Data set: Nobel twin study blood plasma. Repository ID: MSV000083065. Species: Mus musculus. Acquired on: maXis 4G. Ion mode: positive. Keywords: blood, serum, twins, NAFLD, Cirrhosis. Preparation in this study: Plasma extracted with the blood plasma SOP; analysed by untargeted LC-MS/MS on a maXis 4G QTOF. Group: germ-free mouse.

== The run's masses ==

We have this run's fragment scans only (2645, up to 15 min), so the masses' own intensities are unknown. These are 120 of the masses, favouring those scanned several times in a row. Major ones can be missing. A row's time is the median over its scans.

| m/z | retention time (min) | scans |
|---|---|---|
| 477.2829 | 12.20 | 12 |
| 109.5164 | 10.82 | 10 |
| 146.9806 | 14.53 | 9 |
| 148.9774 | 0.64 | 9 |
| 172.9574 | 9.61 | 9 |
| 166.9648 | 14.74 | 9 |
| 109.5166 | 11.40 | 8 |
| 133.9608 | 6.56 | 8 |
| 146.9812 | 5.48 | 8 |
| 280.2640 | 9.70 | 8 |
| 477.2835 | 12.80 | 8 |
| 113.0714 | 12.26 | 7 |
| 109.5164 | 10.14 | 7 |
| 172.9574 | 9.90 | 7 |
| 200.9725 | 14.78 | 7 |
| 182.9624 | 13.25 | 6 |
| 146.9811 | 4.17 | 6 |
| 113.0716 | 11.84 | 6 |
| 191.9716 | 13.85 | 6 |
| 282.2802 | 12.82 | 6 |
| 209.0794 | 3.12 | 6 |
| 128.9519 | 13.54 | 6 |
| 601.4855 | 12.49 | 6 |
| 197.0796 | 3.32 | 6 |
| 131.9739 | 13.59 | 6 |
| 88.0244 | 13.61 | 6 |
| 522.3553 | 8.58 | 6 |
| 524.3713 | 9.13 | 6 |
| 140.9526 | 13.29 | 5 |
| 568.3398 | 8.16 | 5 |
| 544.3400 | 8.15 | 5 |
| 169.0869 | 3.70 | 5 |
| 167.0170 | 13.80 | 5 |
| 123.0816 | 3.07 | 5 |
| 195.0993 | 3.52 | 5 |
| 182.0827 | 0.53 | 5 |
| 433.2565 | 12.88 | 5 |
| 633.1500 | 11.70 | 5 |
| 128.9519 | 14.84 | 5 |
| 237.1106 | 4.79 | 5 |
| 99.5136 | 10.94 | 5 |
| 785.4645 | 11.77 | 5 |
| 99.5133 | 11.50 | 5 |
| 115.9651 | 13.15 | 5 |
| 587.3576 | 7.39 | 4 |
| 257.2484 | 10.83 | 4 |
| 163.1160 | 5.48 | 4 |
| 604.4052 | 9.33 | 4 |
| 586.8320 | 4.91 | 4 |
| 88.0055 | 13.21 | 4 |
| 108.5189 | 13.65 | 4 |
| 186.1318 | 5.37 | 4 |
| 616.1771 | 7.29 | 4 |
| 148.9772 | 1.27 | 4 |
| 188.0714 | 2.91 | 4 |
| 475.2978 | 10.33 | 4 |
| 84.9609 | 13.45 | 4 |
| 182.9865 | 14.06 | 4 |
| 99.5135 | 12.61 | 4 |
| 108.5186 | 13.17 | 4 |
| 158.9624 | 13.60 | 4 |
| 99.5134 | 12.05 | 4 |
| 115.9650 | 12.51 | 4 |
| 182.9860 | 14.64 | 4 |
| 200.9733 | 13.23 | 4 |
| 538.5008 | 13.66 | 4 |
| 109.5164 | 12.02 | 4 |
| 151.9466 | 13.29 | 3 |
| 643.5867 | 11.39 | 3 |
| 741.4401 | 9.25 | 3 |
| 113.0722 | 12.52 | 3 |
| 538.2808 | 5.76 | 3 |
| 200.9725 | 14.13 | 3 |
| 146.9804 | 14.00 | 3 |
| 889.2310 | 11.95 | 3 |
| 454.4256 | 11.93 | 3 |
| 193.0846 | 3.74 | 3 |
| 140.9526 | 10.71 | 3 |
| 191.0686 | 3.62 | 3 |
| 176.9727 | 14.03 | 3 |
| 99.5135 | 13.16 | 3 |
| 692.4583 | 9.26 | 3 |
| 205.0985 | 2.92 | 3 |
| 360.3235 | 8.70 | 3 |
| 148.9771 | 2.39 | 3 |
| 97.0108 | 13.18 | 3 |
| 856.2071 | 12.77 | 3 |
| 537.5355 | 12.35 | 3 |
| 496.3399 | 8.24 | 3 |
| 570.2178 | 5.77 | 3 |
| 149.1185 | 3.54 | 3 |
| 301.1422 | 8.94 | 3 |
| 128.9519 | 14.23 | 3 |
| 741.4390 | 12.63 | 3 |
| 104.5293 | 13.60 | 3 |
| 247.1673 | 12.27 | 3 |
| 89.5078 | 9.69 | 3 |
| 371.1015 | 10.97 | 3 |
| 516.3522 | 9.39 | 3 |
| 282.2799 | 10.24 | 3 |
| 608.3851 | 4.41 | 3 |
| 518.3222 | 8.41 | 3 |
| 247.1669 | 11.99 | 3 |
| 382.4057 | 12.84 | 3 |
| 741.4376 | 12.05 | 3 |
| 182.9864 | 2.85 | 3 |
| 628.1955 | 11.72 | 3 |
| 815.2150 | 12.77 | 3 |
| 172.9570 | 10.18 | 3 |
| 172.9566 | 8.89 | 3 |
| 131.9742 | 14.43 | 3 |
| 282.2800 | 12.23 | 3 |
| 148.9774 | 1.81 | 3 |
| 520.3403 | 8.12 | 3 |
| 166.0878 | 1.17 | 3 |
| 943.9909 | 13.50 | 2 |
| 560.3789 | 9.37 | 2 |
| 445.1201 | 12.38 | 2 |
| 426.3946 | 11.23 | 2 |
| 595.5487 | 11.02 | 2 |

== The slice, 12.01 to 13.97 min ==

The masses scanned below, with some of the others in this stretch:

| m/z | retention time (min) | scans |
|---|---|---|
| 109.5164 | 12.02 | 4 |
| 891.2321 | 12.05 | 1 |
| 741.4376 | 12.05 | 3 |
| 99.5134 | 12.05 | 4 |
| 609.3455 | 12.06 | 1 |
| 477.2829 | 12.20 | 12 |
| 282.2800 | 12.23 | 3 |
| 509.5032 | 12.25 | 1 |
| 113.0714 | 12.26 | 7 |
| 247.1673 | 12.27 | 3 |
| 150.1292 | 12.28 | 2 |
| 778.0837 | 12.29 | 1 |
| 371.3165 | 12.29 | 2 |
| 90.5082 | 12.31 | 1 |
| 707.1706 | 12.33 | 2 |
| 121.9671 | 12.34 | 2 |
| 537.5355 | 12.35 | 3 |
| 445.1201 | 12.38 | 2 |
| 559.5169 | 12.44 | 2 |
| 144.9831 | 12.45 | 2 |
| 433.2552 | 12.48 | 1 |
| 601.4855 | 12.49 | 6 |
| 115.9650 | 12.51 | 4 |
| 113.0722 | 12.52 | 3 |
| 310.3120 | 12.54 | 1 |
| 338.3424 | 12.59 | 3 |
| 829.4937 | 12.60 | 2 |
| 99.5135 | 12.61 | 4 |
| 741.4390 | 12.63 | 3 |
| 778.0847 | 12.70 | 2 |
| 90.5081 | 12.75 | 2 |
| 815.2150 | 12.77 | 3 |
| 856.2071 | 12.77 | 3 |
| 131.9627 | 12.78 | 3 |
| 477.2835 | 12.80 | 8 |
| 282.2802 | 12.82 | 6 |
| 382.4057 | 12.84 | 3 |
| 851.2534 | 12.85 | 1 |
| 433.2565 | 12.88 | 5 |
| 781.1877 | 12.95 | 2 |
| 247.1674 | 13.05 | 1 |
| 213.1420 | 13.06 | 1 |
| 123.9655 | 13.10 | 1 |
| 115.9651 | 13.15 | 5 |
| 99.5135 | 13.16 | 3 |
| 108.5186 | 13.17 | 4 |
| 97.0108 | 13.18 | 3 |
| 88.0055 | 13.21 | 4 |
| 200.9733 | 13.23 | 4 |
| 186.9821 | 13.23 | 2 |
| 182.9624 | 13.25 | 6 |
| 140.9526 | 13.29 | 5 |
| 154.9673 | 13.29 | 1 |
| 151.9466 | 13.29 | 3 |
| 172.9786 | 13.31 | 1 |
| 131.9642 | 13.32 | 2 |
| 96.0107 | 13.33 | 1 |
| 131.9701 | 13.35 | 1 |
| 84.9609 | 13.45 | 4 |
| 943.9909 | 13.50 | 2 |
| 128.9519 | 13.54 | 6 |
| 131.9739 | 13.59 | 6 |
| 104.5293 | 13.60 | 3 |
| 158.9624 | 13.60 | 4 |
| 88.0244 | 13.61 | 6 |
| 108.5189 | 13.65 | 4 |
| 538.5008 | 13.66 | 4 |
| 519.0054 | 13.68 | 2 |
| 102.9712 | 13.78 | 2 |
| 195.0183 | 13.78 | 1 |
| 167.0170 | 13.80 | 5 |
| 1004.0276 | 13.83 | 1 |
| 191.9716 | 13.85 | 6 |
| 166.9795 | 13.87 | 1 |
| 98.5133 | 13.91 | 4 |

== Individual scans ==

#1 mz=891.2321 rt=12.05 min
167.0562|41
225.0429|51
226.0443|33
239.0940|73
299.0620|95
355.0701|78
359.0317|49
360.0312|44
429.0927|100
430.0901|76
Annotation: Tentative composition C42H44NaO20+. Confidence 0.57.
Annotated peaks: 167.0562 C5H11O6+; 239.0940 C12H15O5+; 355.0701 C15H15O10+; 430.0901 C19H19NaO10+•

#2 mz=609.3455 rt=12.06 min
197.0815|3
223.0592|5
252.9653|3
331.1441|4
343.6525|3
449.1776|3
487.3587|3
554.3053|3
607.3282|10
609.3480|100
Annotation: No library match. No formula scored well.

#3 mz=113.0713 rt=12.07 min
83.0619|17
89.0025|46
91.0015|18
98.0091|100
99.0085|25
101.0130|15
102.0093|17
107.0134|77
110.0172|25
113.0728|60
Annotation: Tentative composition C5H9N2O+. The call may need more than this one scan. Much of the strong signal is not assigned to this ion.

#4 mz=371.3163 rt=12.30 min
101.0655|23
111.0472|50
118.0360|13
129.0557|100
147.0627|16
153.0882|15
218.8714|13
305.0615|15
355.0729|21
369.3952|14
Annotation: Tentative composition C22H43O4+. Much of the strong signal is not assigned to this ion.

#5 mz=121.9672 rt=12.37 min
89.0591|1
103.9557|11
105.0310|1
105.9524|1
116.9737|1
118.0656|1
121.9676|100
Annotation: Reads as inorganic or metal-containing ion. Confidence 0.65.

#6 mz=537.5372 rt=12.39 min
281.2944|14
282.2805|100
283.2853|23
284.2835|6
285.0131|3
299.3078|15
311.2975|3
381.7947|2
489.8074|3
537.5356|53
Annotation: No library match. Candidate ion formulas, none certain: C34H69N2O2+ 0.15.

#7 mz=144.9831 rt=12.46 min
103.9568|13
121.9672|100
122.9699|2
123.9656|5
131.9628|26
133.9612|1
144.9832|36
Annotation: Tentative composition C5H2N2NaS+. A better scan would help confirm this. Much of the strong signal is not assigned to this ion.

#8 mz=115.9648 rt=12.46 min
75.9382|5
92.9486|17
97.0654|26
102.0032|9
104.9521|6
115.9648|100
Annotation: Reads as inorganic or metal-containing ion. A better scan would help confirm this. Confidence 0.71.

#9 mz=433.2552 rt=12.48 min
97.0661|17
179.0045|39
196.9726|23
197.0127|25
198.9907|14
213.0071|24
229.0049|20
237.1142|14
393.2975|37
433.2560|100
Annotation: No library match. No formula scored well.

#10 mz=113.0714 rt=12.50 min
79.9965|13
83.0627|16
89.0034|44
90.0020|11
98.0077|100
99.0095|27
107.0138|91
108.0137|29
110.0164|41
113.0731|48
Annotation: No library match. No formula scored well. Precursor loses CH2O to 83.0627.

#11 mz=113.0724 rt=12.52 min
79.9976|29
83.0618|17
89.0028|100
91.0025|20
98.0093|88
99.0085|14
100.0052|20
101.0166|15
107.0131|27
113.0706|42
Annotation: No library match. No formula scored well. Precursor loses CH2O to 83.0618.

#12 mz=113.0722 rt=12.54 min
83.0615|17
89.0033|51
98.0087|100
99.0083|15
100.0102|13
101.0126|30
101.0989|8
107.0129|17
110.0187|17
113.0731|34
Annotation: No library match. No formula scored well. Precursor loses CH2O to 83.0615.

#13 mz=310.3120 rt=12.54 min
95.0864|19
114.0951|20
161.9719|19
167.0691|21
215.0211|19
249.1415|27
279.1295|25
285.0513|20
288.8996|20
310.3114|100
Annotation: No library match. No formula scored well.

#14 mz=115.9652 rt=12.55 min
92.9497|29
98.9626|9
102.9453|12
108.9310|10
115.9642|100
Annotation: Reads as inorganic or metal-containing ion. Confidence 0.65.

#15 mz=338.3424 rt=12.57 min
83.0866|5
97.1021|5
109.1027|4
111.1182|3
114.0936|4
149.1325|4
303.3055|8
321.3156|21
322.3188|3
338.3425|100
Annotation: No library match. No formula scored well.

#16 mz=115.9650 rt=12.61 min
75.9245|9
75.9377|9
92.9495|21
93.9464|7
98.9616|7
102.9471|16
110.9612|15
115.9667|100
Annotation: Reads as inorganic or metal-containing ion. Confidence 0.80.

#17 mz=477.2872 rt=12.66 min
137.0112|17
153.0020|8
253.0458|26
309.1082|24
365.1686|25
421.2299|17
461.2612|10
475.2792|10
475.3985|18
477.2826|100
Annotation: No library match. No formula scored well. Precursor loses C4H8 to 421.2299.

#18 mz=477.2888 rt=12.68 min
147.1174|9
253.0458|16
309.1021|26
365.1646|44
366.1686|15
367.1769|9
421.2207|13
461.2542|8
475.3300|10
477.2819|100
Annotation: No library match. No formula scored well.

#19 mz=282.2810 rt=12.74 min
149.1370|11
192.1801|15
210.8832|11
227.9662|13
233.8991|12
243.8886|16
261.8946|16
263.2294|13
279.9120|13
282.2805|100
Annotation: The ion is C18H36NO+. A better scan would help confirm this.

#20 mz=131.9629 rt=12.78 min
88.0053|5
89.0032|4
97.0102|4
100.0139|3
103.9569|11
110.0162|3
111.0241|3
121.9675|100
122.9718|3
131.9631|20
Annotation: Reads as inorganic or metal-containing ion. Confidence 0.80.

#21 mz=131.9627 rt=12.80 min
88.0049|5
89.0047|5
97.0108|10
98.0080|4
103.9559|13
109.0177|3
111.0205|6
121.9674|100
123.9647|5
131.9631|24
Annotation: Reads as inorganic or metal-containing ion. Confidence 0.80.

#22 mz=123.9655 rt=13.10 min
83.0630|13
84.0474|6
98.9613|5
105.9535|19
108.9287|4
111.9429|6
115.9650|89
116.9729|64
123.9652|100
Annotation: Reads as inorganic or metal-containing ion. Confidence 0.80.

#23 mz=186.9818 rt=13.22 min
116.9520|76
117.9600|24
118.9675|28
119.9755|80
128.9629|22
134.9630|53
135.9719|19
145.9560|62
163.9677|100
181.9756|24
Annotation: Reads as inorganic or metal-containing ion. Confidence 0.80.

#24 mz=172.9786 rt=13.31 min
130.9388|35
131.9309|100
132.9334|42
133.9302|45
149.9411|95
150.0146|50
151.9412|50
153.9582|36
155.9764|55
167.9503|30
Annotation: Reads as inorganic or metal-containing ion. Confidence 0.65.

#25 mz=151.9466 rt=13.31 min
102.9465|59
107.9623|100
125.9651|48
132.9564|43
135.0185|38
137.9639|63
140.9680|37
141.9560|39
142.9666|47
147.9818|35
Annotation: Reads as inorganic or metal-containing ion. Confidence 0.65.

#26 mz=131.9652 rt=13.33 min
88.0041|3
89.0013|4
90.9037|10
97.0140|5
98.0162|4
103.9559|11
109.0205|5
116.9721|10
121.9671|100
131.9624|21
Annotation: Reads as inorganic or metal-containing ion. Confidence 0.80.

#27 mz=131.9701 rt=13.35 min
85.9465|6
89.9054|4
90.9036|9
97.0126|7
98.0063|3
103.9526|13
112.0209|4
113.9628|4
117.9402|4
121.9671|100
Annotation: Reads as inorganic or metal-containing ion. Confidence 0.80.

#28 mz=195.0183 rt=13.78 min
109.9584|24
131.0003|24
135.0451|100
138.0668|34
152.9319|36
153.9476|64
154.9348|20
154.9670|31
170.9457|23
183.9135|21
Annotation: Reads as inorganic or metal-containing ion. Confidence 0.65.

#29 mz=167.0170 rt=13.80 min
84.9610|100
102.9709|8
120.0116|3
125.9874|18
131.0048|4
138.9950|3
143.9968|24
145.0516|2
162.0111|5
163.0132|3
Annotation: Reads as inorganic or metal-containing ion. Confidence 0.80.

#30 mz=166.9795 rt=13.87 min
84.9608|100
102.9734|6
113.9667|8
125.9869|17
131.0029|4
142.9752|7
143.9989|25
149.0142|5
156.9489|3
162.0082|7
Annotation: Probably not a sample metabolite as such: iron adduct ion, FeC6H7O2+. Confidence 0.90.

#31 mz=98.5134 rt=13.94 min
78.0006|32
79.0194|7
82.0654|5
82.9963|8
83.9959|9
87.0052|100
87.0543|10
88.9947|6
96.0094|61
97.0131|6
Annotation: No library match. No formula scored well.

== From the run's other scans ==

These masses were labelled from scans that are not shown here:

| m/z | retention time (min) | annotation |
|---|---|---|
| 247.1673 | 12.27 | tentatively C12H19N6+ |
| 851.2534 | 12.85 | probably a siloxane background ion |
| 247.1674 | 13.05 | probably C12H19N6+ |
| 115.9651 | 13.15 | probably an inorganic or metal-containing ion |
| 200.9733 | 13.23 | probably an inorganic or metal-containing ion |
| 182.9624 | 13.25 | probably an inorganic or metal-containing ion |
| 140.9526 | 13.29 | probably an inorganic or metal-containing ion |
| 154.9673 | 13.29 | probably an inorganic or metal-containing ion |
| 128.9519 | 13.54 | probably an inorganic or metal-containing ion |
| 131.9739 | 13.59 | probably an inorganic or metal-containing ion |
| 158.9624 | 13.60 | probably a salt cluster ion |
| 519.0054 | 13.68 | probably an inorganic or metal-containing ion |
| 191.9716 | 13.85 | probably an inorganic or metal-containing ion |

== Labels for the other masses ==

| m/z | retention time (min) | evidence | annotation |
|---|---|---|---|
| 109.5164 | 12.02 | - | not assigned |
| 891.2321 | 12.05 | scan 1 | tentatively C42H44NaO20+ |
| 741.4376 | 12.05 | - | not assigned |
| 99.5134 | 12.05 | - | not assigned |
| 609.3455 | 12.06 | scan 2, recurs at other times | not assigned (perhaps background, or a peak's tail) |
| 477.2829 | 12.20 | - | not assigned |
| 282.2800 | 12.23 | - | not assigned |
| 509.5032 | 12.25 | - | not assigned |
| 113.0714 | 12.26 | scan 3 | tentatively C5H9N2O+ (the spectrum may be mixed) |
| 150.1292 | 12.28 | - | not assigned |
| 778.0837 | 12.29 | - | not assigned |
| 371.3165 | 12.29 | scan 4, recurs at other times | tentatively C22H43O4+ (the spectrum may be mixed) (perhaps background, or a peak's tail) |
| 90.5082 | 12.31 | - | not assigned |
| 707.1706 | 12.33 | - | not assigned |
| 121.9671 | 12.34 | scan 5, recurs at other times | probably an inorganic or metal-containing ion (perhaps background, or a peak's tail) |
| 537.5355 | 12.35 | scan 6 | not assigned |
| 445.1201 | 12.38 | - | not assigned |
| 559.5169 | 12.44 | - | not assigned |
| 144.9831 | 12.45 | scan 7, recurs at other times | tentatively C5H2N2NaS+ (the spectrum may be mixed) (perhaps background, or a peak's tail) |
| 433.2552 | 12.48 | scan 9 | not assigned |
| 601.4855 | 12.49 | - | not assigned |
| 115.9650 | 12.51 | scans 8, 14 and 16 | probably an inorganic or metal-containing ion |
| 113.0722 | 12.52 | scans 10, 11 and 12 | not assigned |
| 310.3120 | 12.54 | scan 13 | not assigned |
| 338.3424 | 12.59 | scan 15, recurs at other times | not assigned (perhaps background, or a peak's tail) |
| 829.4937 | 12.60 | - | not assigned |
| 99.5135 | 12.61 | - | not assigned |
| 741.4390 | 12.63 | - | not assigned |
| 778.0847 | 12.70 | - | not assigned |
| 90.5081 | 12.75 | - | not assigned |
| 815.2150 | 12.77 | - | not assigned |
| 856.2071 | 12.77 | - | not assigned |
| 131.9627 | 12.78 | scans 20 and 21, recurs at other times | probably an inorganic or metal-containing ion (perhaps background, or a peak's tail) |
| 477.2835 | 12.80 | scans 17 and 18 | not assigned |
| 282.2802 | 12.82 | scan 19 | probably C18H36NO+ |
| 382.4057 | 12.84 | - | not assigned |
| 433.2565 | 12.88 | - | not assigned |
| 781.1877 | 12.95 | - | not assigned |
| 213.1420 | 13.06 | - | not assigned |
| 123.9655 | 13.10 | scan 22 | probably an inorganic or metal-containing ion |
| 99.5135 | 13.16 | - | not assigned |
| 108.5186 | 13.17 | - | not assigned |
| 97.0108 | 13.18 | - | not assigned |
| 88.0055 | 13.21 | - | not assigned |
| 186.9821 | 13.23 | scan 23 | probably an inorganic or metal-containing ion |
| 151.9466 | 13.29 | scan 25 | probably an inorganic or metal-containing ion |
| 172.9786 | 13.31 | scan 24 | probably an inorganic or metal-containing ion |
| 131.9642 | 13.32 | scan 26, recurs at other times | probably an inorganic or metal-containing ion (perhaps background, or a peak's tail) |
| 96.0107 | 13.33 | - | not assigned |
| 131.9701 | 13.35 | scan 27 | probably an inorganic or metal-containing ion |
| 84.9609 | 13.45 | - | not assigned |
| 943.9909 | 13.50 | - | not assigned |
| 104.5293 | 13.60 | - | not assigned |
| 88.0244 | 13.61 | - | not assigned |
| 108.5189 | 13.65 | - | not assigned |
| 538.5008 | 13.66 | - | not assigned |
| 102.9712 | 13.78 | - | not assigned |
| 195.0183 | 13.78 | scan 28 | probably an inorganic or metal-containing ion |
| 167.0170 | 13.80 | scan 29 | probably an inorganic or metal-containing ion |
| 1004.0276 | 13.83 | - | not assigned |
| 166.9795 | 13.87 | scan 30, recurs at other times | probably an iron adduct ion (perhaps background, or a peak's tail) |
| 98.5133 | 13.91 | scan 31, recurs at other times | not assigned (perhaps background, or a peak's tail) |